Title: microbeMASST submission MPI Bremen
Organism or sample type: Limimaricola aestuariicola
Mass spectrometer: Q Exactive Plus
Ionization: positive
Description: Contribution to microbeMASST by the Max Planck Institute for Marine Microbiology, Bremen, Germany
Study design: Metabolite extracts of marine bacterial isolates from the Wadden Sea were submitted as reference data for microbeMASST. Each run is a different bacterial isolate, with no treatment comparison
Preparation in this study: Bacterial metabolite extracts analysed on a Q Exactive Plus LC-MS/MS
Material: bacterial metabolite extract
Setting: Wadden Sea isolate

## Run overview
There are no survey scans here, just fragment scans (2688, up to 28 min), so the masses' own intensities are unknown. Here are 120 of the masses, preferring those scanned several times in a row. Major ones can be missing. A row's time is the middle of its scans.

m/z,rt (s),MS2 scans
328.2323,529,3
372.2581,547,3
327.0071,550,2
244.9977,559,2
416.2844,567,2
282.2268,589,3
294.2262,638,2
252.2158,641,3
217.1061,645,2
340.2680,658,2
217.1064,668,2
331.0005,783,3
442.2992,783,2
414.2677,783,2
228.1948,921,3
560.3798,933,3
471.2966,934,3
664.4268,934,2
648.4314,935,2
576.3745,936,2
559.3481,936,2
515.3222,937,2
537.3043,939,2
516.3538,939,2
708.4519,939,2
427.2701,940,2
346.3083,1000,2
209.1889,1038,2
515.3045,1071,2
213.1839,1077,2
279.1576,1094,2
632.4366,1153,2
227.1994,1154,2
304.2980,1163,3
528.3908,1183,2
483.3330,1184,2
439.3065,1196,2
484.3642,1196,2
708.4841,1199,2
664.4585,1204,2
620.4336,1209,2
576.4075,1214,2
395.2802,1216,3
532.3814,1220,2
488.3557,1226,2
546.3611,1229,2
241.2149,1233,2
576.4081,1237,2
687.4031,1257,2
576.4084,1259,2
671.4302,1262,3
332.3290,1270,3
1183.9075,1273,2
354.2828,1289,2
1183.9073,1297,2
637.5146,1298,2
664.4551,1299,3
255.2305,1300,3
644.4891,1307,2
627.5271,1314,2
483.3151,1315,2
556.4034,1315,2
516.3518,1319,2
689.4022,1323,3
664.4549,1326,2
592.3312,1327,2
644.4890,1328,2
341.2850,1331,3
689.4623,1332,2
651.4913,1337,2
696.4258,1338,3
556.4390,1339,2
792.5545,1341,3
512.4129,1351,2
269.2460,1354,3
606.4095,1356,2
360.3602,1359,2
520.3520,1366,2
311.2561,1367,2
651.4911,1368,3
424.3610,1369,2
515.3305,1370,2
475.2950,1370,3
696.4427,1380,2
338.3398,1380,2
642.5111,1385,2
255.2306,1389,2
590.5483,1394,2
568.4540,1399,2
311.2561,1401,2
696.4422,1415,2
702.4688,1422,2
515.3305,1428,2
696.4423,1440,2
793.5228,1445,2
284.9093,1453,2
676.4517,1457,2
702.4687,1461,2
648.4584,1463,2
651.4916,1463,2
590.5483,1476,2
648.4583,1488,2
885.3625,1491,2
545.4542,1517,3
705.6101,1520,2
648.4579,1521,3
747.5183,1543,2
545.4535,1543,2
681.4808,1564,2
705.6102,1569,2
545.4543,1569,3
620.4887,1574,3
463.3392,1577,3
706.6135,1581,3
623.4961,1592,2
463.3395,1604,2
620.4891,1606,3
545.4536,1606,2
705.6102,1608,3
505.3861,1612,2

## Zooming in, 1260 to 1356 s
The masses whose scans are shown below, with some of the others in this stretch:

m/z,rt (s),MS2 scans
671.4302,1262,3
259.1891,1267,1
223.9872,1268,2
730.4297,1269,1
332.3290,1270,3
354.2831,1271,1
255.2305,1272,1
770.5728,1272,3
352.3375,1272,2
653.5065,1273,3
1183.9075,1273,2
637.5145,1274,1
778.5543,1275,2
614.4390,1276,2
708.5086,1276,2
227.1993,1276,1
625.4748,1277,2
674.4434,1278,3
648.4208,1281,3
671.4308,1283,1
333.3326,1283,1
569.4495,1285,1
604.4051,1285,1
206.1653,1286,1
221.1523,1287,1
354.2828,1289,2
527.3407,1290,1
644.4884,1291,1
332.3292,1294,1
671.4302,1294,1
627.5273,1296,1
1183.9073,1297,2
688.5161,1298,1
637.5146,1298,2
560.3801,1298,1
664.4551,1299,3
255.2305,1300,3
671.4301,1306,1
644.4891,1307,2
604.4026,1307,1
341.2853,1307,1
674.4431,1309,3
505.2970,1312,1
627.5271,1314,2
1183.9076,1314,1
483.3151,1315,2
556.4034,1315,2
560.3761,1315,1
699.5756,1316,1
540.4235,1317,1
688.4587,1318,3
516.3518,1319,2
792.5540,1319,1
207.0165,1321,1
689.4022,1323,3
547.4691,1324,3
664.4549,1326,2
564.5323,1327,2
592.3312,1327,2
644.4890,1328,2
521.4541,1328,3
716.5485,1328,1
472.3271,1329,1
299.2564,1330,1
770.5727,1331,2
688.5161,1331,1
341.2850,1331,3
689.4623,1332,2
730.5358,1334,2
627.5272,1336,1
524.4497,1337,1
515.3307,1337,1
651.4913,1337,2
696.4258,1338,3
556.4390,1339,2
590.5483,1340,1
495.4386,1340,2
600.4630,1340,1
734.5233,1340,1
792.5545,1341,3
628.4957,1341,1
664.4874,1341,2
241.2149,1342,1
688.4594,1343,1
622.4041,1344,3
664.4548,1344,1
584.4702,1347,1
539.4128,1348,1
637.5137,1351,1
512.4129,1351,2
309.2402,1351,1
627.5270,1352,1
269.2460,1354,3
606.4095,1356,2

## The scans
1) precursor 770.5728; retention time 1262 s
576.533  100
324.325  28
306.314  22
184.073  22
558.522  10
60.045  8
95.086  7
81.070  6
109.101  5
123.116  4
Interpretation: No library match. Formula: undetermined. Low-mass fragments fit 109.101 C8H13+, 95.086 C7H11+, 81.070 C6H9+, 60.045 C2H6NO+.

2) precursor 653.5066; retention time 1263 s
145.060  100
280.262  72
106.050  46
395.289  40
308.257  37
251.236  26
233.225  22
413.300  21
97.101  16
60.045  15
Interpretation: Tentatively CCCCCC=CCCCCCCCC(=O)OC(CCCCCCCC)CCCCCCCC(=O)NCC(=O)NC(CO)C(=O)O or a related isomer (C37H68N2O7, [M+H]+). Confidence 0.53.
Peak assignments: 60.045 = C2H6NO+; 97.101 = C7H13+; 106.050 = C3H8NO3+; 145.060 = C5H9N2O3+; 251.236 = C17H31O+; 280.262 = C18H34NO+; 308.257 = C19H34NO2+; 395.289 = C22H39N2O4+; 413.300 = C22H41N2O5+

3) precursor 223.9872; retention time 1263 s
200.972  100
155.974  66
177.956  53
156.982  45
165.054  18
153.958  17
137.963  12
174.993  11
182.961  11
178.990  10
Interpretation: Likely inorganic or metal-containing ion. Confidence 0.80.

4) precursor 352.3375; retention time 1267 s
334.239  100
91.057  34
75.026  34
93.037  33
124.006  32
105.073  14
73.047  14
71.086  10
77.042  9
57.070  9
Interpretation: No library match. Formula: undetermined. Low-mass fragments fit 71.086 C5H11+, 57.070 C4H9+.

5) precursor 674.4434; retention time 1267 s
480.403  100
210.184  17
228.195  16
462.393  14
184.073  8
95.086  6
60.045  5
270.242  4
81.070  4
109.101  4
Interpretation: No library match. Formula candidates: C35H64NO11+, score 0.86. The first would be C35H63NO11 as [M+H]+. Assuming C35H64NO11+: peaks explained: 480.403 C29H54NO4+, 462.393 C29H52NO3+, 228.195 C13H26NO2+, 210.184 C13H24NO+, 95.086 C7H11+, 60.045 C2H6NO+.

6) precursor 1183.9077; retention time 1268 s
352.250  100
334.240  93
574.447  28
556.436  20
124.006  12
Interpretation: Likely formula C32H65NO6S ([2M+H]+, ion C64H131N2O12S2+). Confidence 0.85. Likely class: Fatty Acyls. Another ion of the same compound would help confirm this.
Peak assignments: 124.006 = C2H6NO3S+; 334.240 = C17H36NO3S+; 352.250 = C17H38NO4S+

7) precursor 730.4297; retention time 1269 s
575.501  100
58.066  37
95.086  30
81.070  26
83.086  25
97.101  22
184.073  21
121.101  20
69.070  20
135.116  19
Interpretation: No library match. Formula: undetermined. Low-mass fragments fit 135.116 C10H15+, 121.101 C9H13+, 97.101 C7H13+, 95.086 C7H11+, 83.086 C6H11+, 81.070 C6H9+, 69.070 C5H9+, 58.066 C3H8N+.

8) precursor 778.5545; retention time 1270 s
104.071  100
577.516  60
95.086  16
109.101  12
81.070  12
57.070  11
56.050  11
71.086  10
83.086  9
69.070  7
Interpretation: Ion formula probably C41H81NO10P+. Confidence 0.81.
Peak assignments: 56.050 = C3H6N+; 57.070 = C4H9+; 69.070 = C5H9+; 71.086 = C5H11+; 81.070 = C6H9+; 83.086 = C6H11+; 95.086 = C7H11+; 104.071 = C4H10NO2+; 109.101 = C8H13+; 577.516 = C37H69O4+
Possible structures for C41H80NO10P [M+H]+ (probability): CCCCCCCCC=CCCCCCCCC(=O)OC(COC(=O)CCCCCCCCCCCCCCC)COP(=O)(O)OCC(N)(CO)CO: 18%; CCCCCCCCC=CCCCCCCCC(=O)OCC(COP(=O)(O)OCC(N)(CO)CO)OC(=O)CCCCCCCCCCCCCCC: 7%; other: 75%

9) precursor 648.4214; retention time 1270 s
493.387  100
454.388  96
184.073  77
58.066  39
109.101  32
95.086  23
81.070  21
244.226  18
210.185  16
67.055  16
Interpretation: Likely formula C33H62NO9P ([M+H]+, ion C33H63NO9P+). Confidence 0.81. Likely class: Glycerophospholipids. A better scan would help confirm this.
Peak assignments: 58.066 = C3H8N+; 67.055 = C5H7+; 81.070 = C6H9+; 95.086 = C7H11+; 109.101 = C8H13+; 184.073 = C5H15NO4P+; 210.185 = C13H24NO+; 244.226 = C14H30NO2+; 454.388 = C27H52NO4+; 493.387 = C30H53O5+
Possible structures for C33H62NO9P [M+H]+ (probability): CCCCCCCCC=CCCCCCCCC(=O)OCC(COP(=O)(O)OCCNC)OC(=O)CCCCCCCC=O (in silico): 12%; other: 88%

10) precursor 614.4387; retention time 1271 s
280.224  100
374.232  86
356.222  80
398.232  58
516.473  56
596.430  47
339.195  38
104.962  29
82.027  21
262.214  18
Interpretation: Ion formula probably C32H65NNaO6S+. Confidence 0.54.
Peak assignments: 82.027 = C2H5NNaO+; 104.962 = H2NaO3S+; 262.214 = C15H29NNaO+; 280.224 = C15H31NNaO2+; 339.195 = C17H32NaO3S+; 356.222 = C17H35NNaO3S+; 374.232 = C17H37NNaO4S+; 398.232 = C19H37NNaO4S+; 516.473 = C32H63NNaO2+ (loss of H2O4S); 596.430 = C32H63NNaO5S+ (loss of H2O)
Possible structures for C32H65NO6S [M+Na]+ (probability): CC(C)CCCCCCCCCCCC(O)C(CS(=O)(=O)O)NC(=O)C(O)CCCCCCCCCCC(C)C: 19%; other: 81%

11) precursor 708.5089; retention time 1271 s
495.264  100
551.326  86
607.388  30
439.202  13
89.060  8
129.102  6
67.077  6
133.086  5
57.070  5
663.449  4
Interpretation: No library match. Formula: undetermined. Low-mass fragments fit 129.102 C6H13N2O+, 89.060 C4H9O2+.

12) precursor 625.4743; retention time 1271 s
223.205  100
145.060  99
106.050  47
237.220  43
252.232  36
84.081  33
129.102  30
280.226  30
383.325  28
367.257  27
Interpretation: Tentatively CCCCCC=CCCCCCCCC(=O)OC(CCCCCCC)CCCCCCC(=O)NCC(=O)NC(CO)C(=O)O or a related isomer (C35H64N2O7, [M+H]+). Confidence 0.51.
Peak assignments: 84.081 = C5H10N+; 106.050 = C3H8NO3+; 129.102 = C6H13N2O+; 145.060 = C5H9N2O3+; 223.205 = C15H27O+; 237.220 = C16H29O+; 252.232 = C16H30NO+; 280.226 = C17H30NO2+; 367.257 = C20H35N2O4+; 383.325 = C22H43N2O3+
Possible structures for C35H64N2O7 [M+H]+ (probability): CCCCCC=CCCCCCCCC(=O)OC(CCCCCCC)CCCCCCC(=O)NCC(=O)NC(CO)C(=O)O: 8%; CCCCC=CCCCCCCCC(=O)OC(CCCCCCCC)CCCCCCC(=O)NCC(=O)NC(CO)C(=O)O: 7%; CC(C)CCCCCCCC=CCCC(=O)OC(CCCCCCCCCC(C)C)CC(=O)NCC(=O)NC(CO)C(=O)O (in silico): 3%; other: 82%

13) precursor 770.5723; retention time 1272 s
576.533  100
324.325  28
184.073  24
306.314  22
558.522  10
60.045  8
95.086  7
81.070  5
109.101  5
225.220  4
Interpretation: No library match. Formula: undetermined. Low-mass fragments fit 109.101 C8H13+, 95.086 C7H11+, 81.070 C6H9+, 60.045 C2H6NO+.

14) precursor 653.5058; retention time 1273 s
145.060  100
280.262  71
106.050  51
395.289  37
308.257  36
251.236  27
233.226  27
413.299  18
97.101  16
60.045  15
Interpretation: Tentatively CCCCCC=CCCCCCCCC(=O)OC(CCCCCCCC)CCCCCCCC(=O)NCC(=O)NC(CO)C(=O)O or a related isomer (C37H68N2O7, [M+H]+). Confidence 0.53. Likely class: Carboxylic acids and derivatives.
Peak assignments: 60.045 = C2H6NO+; 97.101 = C7H13+; 106.050 = C3H8NO3+; 145.060 = C5H9N2O3+; 233.226 = C17H29+; 251.236 = C17H31O+; 280.262 = C18H34NO+; 308.257 = C19H34NO2+; 395.289 = C22H39N2O4+

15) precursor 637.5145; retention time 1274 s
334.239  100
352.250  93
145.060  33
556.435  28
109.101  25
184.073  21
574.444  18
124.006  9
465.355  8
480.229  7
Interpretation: Ion formula probably C34H73N2O6S+. Confidence 0.66. Likely class: Fatty Acyls.
Peak assignments: 109.101 = C8H13+; 124.006 = C2H6NO3S+; 145.060 = C5H9N2O3+; 352.250 = C17H38NO4S+
Possible structures for C34H69NO6S [M+NH4]+ (probability): Sulfobacin A, CC(C)CCCCCCCCCCCC(O)CC(=O)NC(CS(=O)(=O)O)C(O)CCCCCCCCCCCC(C)C: 21%; CCCCCCCCCCCCCCCC(O)C(=O)NC(CS(=O)(=O)O)C(O)CCCCCCCCCCCCCC: 8%; other: 71%

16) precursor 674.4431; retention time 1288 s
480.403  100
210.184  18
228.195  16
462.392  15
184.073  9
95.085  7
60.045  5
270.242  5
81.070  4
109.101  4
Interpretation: Ion formula probably C35H64NO11+. Another ion of the same compound would help confirm this. Confidence 0.52.
Peak assignments: 60.045 = C2H6NO+; 81.070 = C6H9+; 95.085 = C7H11+; 210.184 = C13H24NO+; 228.195 = C13H26NO2+; 270.242 = C16H32NO2+; 462.392 = C29H52NO3+; 480.403 = C29H54NO4+

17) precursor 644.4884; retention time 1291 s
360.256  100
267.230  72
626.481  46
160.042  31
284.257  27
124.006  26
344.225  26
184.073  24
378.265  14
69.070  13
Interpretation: Likely formula C36H69NO6S ([M+H]+, ion C36H70NO6S+). Confidence 0.72. Likely class: Fatty Acyls.
Peak assignments: 69.070 = C5H9+; 124.006 = C2H6NO3S+; 160.042 = C6H10NO2S+; 344.225 = C18H34NO3S+; 360.256 = C19H38NO3S+; 626.481 = C36H68NO5S+ (loss of H2O)
Possible structures for C36H69NO6S [M+H]+ (probability): CC(C)CCCCCCCCCCCC=CC(O)C(CS(=O)(=O)O)NC(=O)CC(=O)CCCCCCCCCCCC(C)C (in silico): 10%; other: 90%

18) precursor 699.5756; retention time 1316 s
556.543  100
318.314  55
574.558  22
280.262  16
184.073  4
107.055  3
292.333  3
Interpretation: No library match. Formula candidates: C40H80N2O5P+, score 0.23.

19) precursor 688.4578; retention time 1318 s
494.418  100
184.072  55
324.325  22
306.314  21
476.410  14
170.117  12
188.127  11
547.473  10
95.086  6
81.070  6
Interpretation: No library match. Formula: undetermined. Low-mass fragments fit 95.086 C7H11+, 81.070 C6H9+.

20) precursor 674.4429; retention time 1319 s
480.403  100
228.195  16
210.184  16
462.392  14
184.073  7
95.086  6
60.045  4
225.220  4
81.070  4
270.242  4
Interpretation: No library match. Formula candidates: C35H64NO11+, score 0.82. The first would be C35H63NO11 as [M+H]+. Assuming C35H64NO11+: fragments: 480.403 C29H54NO4+, 462.392 C29H52NO3+, 228.195 C13H26NO2+, 210.184 C13H24NO+, 95.086 C7H11+.

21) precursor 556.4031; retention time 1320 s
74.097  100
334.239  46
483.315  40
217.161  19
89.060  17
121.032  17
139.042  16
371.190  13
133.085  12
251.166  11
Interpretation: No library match. Formula: undetermined. Low-mass fragments fit 89.060 C4H9O2+, 74.097 C4H12N+. Commonly read as 89.060 (polyethylene glycol unit), though other structures fit.

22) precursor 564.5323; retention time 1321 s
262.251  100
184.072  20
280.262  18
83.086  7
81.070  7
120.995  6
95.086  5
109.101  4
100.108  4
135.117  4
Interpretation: The ion is C36H70NO3+.

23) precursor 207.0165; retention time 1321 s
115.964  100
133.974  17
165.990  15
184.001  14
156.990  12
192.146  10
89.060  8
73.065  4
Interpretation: Likely inorganic or metal-containing ion. Confidence 0.80.

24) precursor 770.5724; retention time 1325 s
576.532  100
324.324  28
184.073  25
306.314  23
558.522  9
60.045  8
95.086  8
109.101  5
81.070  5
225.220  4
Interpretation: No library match. Formula: undetermined. Low-mass fragments fit 109.101 C8H13+, 95.086 C7H11+, 81.070 C6H9+, 60.045 C2H6NO+.

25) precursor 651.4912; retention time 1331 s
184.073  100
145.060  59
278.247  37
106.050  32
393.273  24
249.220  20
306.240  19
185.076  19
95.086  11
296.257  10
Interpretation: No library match. Formula: undetermined. Low-mass fragments fit 145.060 C5H9N2O3+, 106.050 C3H8NO3+, 95.086 C7H11+.

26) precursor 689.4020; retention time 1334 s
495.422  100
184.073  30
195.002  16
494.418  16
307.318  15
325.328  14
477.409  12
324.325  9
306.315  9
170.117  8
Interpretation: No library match. Formula: undetermined.

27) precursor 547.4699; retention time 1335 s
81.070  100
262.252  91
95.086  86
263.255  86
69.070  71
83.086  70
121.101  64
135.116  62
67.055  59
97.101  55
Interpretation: Likely formula C35H64O5 ([M+H-H2O]+, ion C35H63O4+). A better scan would help confirm this. Confidence 0.85.
Peak assignments: 67.055 = C5H7+; 69.070 = C5H9+; 81.070 = C6H9+; 83.086 = C6H11+; 95.086 = C7H11+; 97.101 = C7H13+; 121.101 = C9H13+; 135.116 = C10H15+

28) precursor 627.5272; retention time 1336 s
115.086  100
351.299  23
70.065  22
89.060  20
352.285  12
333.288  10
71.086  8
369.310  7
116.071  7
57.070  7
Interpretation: Likely formula C36H70N2O6 ([M+H]+, ion C36H71N2O6+). Confidence 0.90.
Peak assignments: 57.070 = C4H9+; 70.065 = C4H8N+; 71.086 = C5H11+; 115.086 = C5H11N2O+; 116.071 = C5H10NO2+; 351.299 = C21H39N2O2+; 352.285 = C21H38NO3+; 369.310 = C21H41N2O3+

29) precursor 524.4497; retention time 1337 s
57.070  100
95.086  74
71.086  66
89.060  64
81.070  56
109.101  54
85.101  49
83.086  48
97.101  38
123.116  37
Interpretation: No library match. Formula: undetermined. Low-mass fragments fit 123.116 C9H15+, 109.101 C8H13+, 97.101 C7H13+, 95.086 C7H11+, 89.060 C4H9O2+, 85.101 C6H13+, 83.086 C6H11+, 81.070 C6H9+, 71.086 C5H11+, 57.070 C4H9+. Commonly read as 89.060 (polyethylene glycol unit), though other structures fit.

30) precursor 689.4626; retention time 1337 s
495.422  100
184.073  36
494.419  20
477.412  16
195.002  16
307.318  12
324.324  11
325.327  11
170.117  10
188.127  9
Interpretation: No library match. Formula: undetermined.

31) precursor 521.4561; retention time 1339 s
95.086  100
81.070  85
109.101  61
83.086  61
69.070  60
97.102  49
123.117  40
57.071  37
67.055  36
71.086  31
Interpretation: Likely formula C33H62O5 ([M+H-H2O]+, ion C33H61O4+). Confidence 0.95.
Peak assignments: 57.071 = C4H9+; 67.055 = C5H7+; 69.070 = C5H9+; 71.086 = C5H11+; 81.070 = C6H9+; 83.086 = C6H11+; 95.086 = C7H11+; 97.102 = C7H13+; 109.101 = C8H13+; 123.117 = C9H15+

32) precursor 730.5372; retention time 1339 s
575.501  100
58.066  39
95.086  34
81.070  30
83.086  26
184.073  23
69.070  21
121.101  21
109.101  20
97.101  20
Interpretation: Likely formula C40H76NO8P ([M+H]+, ion C40H77NO8P+). Confidence 0.99. Likely class: Glycerophospholipids.
Peak assignments: 58.066 = C3H8N+; 69.070 = C5H9+; 81.070 = C6H9+; 83.086 = C6H11+; 95.086 = C7H11+; 97.101 = C7H13+; 109.101 = C8H13+; 121.101 = C9H13+; 184.073 = C5H15NO4P+; 575.501 = C37H67O4+
Possible structures for C40H76NO8P [M+H]+ (probability): PE-NMe(18:1(11Z)/16:1(9Z)), CCCCCCC=CCCCCCCCCCC(=O)OCC(COP(=O)(O)OCCNC)OC(=O)CCCCCCCC=CCCCCCC: 17%; PE-NMe(16:1(9Z)/18:1(9Z)), CCCCCCC=CCCCCCCCC(=O)OCC(COP(=O)(O)OCCNC)OC(=O)CCCCCCCC=CCCCCCCCC: 15%; other: 68%

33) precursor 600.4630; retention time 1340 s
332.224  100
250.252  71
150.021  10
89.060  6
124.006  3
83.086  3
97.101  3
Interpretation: The ion is C34H66NO5S+. Confidence 0.91.
Peak assignments: 150.021 = C4H8NO3S+; 250.252 = C17H32N+; 332.224 = C17H34NO3S+
Possible structures (probability): Flavocristamide A, CC(C)CCCCCCCCCC=CC(O)C(CS(=O)(=O)O)NC(=O)CC(O)CCCCCCCCCCCC(C)C as [M+H-H2O]+: 19%; CCCCCCCC=CCCCCCCCC(=O)NC(CS(=O)(=O)O)C(O)C=CCCCCCCCCCCCC as [M+H]+: 5%; other: 76%

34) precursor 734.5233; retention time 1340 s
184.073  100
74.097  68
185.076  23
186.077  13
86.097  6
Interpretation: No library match. Formula: undetermined. Low-mass fragments fit 86.097 C5H12N+, 74.097 C4H12N+.

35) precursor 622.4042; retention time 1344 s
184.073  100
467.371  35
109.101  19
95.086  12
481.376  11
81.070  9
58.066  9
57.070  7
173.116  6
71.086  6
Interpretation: Likely formula C31H60NO9P ([M+H]+, ion C31H61NO9P+). Confidence 0.97. Likely class: Glycerophospholipids.
Peak assignments: 57.070 = C4H9+; 58.066 = C3H8N+; 71.086 = C5H11+; 81.070 = C6H9+; 95.086 = C7H11+; 109.101 = C8H13+; 173.116 = C9H17O3+; 184.073 = C5H15NO4P+; 467.371 = C28H51O5+; 481.376 = C28H51NO5+•
Possible structures for C31H60NO9P [M+H]+ (probability): CCCCCCCCCCCCCCCC(=O)OCC(COP(=O)(O)OCCNC)OC(=O)CCCCCCCC=O (in silico): 22%; other: 78%

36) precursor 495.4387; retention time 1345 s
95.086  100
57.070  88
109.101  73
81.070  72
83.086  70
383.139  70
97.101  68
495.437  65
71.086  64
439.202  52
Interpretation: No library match. Formula candidates: C31H59O4+, score 0.85. Assuming C31H59O4+: fragments: 109.101 C8H13+, 97.101 C7H13+, 95.086 C7H11+, 83.086 C6H11+, 81.070 C6H9+, 71.086 C5H11+, 57.070 C4H9+.

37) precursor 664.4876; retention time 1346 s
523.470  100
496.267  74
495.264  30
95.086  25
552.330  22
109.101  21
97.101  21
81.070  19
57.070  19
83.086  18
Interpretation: The ion is C35H71NO8P+. Confidence 0.97.
Peak assignments: 57.070 = C4H9+; 81.070 = C6H9+; 83.086 = C6H11+; 95.086 = C7H11+; 97.101 = C7H13+; 109.101 = C8H13+; 523.470 = C33H63O4+

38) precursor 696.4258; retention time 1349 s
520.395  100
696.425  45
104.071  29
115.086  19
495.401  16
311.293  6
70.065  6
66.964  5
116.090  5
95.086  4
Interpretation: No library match. Formula: undetermined. Neutral losses: C6H8O6 to 520.395. Low-mass fragments fit 115.086 C5H11N2O+, 104.071 C4H10NO2+, 70.065 C4H8N+.

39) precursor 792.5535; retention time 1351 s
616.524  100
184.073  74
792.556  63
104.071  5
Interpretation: Precursor ion composition C45H79NO8P+; no structure assigned.
Peak assignments: 104.071 = C4H10NO2+; 184.073 = C5H15NO4P+; 792.556 = precursor

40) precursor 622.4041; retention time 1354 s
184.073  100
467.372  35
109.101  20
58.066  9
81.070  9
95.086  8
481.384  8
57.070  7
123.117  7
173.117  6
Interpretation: The ion is C31H61NO9P+. Confidence 0.98.
Peak assignments: 57.070 = C4H9+; 58.066 = C3H8N+; 81.070 = C6H9+; 95.086 = C7H11+; 109.101 = C8H13+; 123.117 = C9H15+; 173.117 = C9H17O3+; 184.073 = C5H15NO4P+; 467.372 = C28H51O5+

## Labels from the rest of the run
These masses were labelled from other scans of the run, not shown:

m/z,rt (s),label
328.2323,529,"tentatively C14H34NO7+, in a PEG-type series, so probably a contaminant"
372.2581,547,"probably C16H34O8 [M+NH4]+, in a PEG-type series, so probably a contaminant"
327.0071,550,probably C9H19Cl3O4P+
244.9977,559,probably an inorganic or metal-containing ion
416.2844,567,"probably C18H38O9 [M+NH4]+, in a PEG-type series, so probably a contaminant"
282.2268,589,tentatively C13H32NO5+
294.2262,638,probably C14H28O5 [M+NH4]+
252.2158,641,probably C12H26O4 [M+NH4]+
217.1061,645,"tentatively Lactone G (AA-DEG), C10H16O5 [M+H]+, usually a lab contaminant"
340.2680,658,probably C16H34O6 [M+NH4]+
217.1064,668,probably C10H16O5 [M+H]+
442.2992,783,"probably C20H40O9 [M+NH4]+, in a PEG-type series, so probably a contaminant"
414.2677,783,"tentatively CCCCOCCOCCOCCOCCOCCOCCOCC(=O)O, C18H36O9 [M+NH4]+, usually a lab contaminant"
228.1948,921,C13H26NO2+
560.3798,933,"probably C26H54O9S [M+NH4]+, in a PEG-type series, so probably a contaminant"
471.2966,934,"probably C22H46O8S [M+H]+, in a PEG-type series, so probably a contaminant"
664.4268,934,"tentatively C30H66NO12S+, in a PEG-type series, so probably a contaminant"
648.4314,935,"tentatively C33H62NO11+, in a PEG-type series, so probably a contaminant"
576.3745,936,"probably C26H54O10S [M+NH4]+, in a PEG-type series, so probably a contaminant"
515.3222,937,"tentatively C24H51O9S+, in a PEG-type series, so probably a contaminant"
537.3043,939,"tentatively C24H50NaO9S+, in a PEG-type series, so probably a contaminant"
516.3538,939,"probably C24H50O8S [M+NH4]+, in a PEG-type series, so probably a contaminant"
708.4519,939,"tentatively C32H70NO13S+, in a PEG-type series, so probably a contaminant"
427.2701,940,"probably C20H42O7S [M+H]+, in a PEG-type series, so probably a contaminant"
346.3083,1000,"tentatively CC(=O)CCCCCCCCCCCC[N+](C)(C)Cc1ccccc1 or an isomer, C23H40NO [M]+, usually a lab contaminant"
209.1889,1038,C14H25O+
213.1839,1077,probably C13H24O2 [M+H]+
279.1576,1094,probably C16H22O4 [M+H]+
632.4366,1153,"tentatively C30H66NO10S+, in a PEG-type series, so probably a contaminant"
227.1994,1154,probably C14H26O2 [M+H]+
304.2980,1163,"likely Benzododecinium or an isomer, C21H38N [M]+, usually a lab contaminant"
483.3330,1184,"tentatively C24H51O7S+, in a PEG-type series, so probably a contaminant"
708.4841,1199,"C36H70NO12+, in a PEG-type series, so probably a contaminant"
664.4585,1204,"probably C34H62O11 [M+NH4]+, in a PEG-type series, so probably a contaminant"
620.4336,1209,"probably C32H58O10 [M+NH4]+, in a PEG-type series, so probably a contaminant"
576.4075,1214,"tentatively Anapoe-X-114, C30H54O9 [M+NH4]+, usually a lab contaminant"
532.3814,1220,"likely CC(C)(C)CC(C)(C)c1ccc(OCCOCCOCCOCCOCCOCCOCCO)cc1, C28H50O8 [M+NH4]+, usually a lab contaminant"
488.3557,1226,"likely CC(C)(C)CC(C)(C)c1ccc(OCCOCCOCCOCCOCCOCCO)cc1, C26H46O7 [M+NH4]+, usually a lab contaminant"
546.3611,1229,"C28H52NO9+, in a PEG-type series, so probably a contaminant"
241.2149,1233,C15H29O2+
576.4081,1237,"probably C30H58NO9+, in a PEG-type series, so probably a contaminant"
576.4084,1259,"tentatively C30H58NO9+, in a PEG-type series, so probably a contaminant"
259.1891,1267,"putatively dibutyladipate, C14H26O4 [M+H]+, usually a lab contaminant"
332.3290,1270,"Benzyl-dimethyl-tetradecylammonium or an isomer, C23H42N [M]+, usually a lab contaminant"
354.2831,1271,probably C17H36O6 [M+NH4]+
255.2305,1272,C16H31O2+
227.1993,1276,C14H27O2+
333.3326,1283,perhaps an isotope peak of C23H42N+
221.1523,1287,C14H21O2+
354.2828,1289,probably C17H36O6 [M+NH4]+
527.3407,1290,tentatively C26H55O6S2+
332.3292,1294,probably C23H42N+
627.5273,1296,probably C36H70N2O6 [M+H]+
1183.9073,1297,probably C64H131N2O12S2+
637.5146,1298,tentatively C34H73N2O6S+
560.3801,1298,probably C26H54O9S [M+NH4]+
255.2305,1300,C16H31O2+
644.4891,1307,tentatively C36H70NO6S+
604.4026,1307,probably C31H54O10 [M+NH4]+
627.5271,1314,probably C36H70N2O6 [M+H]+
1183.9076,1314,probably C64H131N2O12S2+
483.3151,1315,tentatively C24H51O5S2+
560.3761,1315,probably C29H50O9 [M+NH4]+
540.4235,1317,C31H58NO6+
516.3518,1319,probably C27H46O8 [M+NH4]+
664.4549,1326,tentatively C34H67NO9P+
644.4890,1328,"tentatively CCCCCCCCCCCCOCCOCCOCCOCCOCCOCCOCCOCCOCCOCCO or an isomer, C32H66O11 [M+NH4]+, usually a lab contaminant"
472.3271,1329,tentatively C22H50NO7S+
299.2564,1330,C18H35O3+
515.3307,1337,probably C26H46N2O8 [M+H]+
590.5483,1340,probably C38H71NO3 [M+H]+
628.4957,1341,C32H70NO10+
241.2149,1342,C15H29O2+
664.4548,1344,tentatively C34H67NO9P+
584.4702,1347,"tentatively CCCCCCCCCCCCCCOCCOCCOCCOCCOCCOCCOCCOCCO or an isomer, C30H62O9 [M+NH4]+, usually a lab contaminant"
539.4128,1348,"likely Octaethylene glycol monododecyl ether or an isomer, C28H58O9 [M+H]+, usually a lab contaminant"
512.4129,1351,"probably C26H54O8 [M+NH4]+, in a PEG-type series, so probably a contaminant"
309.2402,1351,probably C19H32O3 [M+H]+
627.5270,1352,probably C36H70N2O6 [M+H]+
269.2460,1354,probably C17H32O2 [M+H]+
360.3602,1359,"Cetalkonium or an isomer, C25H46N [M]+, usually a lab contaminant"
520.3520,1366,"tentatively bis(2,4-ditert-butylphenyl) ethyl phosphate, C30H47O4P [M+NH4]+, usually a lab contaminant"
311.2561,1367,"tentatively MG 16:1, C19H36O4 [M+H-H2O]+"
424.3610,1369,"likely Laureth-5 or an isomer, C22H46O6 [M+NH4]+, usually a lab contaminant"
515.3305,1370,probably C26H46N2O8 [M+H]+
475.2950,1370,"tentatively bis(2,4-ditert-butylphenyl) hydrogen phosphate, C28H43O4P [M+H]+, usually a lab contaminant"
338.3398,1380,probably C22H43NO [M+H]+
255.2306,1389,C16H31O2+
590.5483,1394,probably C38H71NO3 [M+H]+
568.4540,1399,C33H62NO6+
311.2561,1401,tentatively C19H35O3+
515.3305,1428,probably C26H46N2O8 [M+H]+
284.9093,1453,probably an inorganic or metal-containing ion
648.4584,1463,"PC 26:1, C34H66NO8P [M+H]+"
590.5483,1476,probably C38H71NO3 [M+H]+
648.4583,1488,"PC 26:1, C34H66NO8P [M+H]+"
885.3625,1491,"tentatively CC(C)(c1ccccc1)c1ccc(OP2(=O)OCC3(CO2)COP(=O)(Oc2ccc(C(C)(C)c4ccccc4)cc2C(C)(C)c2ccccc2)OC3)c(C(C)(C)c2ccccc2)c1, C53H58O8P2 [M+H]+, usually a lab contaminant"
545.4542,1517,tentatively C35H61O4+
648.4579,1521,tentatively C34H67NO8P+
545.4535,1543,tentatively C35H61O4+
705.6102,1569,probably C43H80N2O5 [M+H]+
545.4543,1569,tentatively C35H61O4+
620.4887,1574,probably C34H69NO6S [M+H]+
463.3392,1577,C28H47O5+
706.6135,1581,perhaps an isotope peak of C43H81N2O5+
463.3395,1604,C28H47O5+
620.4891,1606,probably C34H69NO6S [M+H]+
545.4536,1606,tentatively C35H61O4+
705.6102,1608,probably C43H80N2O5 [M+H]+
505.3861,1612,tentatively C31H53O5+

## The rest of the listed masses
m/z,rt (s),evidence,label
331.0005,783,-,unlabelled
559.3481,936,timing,"probably [M+H]+ of the molecule that gives 576.3745 (C26H54O10S), in a PEG-type series, so probably a contaminant"
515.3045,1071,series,"probably a PEG-type polymer or detergent, in a series 44.026 Da apart in neutral mass"
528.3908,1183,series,"probably a PEG-type polymer or detergent, in a series 44.026 Da apart in neutral mass"
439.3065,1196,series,"probably a PEG-type polymer or detergent, in a series 44.026 Da apart in neutral mass"
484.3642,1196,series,"probably a PEG-type polymer or detergent, in a series 44.026 Da apart in neutral mass"
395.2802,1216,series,"probably a PEG-type polymer or detergent, in a series 44.026 Da apart in neutral mass"
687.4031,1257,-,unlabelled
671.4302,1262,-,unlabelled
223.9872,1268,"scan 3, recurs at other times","probably an inorganic or metal-containing ion (perhaps background, or a peak's tail)"
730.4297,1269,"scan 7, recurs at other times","unlabelled (perhaps background, or a peak's tail)"
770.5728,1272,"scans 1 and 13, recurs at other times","unlabelled (perhaps background, or a peak's tail)"
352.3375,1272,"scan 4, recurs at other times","unlabelled (perhaps background, or a peak's tail)"
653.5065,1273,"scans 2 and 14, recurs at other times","tentatively CCCCCC=CCCCCCCCC(=O)OC(CCCCCCCC)CCCCCCCC(=O)NCC(=O)NC(CO)C(=O)O or an isomer, C37H68N2O7 [M+H]+ (perhaps background, or a peak's tail)"
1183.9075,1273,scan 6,probably C32H65NO6S [2M+H]+
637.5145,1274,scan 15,tentatively C34H73N2O6S+
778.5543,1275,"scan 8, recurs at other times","tentatively C41H81NO10P+ (perhaps background, or a peak's tail)"
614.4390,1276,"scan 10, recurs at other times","tentatively C32H65NNaO6S+ (perhaps background, or a peak's tail)"
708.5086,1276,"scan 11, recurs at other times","unlabelled (perhaps background, or a peak's tail)"
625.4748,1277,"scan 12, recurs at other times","tentatively CCCCCC=CCCCCCCCC(=O)OC(CCCCCCC)CCCCCCC(=O)NCC(=O)NC(CO)C(=O)O or an isomer, C35H64N2O7 [M+H]+ (perhaps background, or a peak's tail)"
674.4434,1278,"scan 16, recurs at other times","tentatively C35H64NO11+ (perhaps background, or a peak's tail)"
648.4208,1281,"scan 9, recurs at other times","probably C33H62NO9P [M+H]+ (perhaps background, or a peak's tail)"
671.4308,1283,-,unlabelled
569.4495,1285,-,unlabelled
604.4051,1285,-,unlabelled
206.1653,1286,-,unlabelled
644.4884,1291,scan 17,probably C36H69NO6S [M+H]+
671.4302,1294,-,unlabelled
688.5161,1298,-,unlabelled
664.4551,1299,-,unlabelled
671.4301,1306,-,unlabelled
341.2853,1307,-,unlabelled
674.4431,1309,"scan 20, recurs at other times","unlabelled (perhaps background, or a peak's tail)"
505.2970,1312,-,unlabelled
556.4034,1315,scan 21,unlabelled
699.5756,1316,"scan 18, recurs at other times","unlabelled (perhaps background, or a peak's tail)"
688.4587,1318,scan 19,unlabelled
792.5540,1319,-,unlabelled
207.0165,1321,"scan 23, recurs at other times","probably an inorganic or metal-containing ion (perhaps background, or a peak's tail)"
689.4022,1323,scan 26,unlabelled
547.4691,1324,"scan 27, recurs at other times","probably C35H64O5 [M+H-H2O]+ (perhaps background, or a peak's tail)"
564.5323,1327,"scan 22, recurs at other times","probably C36H70NO3+ (perhaps background, or a peak's tail)"
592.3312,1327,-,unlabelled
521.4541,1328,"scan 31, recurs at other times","probably C33H62O5 [M+H-H2O]+ (perhaps background, or a peak's tail)"
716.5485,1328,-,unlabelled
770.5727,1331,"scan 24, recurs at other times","unlabelled (perhaps background, or a peak's tail)"
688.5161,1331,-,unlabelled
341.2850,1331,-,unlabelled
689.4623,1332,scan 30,unlabelled
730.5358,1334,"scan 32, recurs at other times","probably C40H76NO8P [M+H]+ (perhaps background, or a peak's tail)"
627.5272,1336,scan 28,probably C36H70N2O6 [M+H]+
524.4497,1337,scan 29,unlabelled
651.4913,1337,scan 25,unlabelled
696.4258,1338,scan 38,unlabelled
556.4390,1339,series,"probably a PEG-type polymer or detergent, in a series 44.026 Da apart in neutral mass"
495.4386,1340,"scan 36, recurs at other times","unlabelled (perhaps background, or a peak's tail)"
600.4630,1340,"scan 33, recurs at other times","C34H66NO5S+ (perhaps background, or a peak's tail)"
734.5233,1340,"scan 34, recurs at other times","unlabelled (perhaps background, or a peak's tail)"
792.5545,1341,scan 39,C45H79NO8P+
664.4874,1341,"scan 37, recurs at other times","C35H71NO8P+ (perhaps background, or a peak's tail)"
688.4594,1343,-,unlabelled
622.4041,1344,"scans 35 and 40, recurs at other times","probably C31H60NO9P [M+H]+ (perhaps background, or a peak's tail)"
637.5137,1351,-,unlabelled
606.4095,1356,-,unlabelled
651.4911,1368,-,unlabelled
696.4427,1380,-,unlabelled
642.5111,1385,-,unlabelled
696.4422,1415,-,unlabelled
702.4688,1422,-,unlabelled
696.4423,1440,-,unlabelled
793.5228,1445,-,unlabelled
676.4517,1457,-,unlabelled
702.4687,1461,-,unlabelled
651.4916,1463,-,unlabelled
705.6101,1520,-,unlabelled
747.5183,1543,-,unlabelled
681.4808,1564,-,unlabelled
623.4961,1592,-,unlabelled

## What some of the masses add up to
- At 936 s, 2 masses probably come from one molecule, C26H54O10S, in a PEG-type series, so probably a contaminant: 576.3745 [M+NH4]+ and 559.3481 [M+H]+.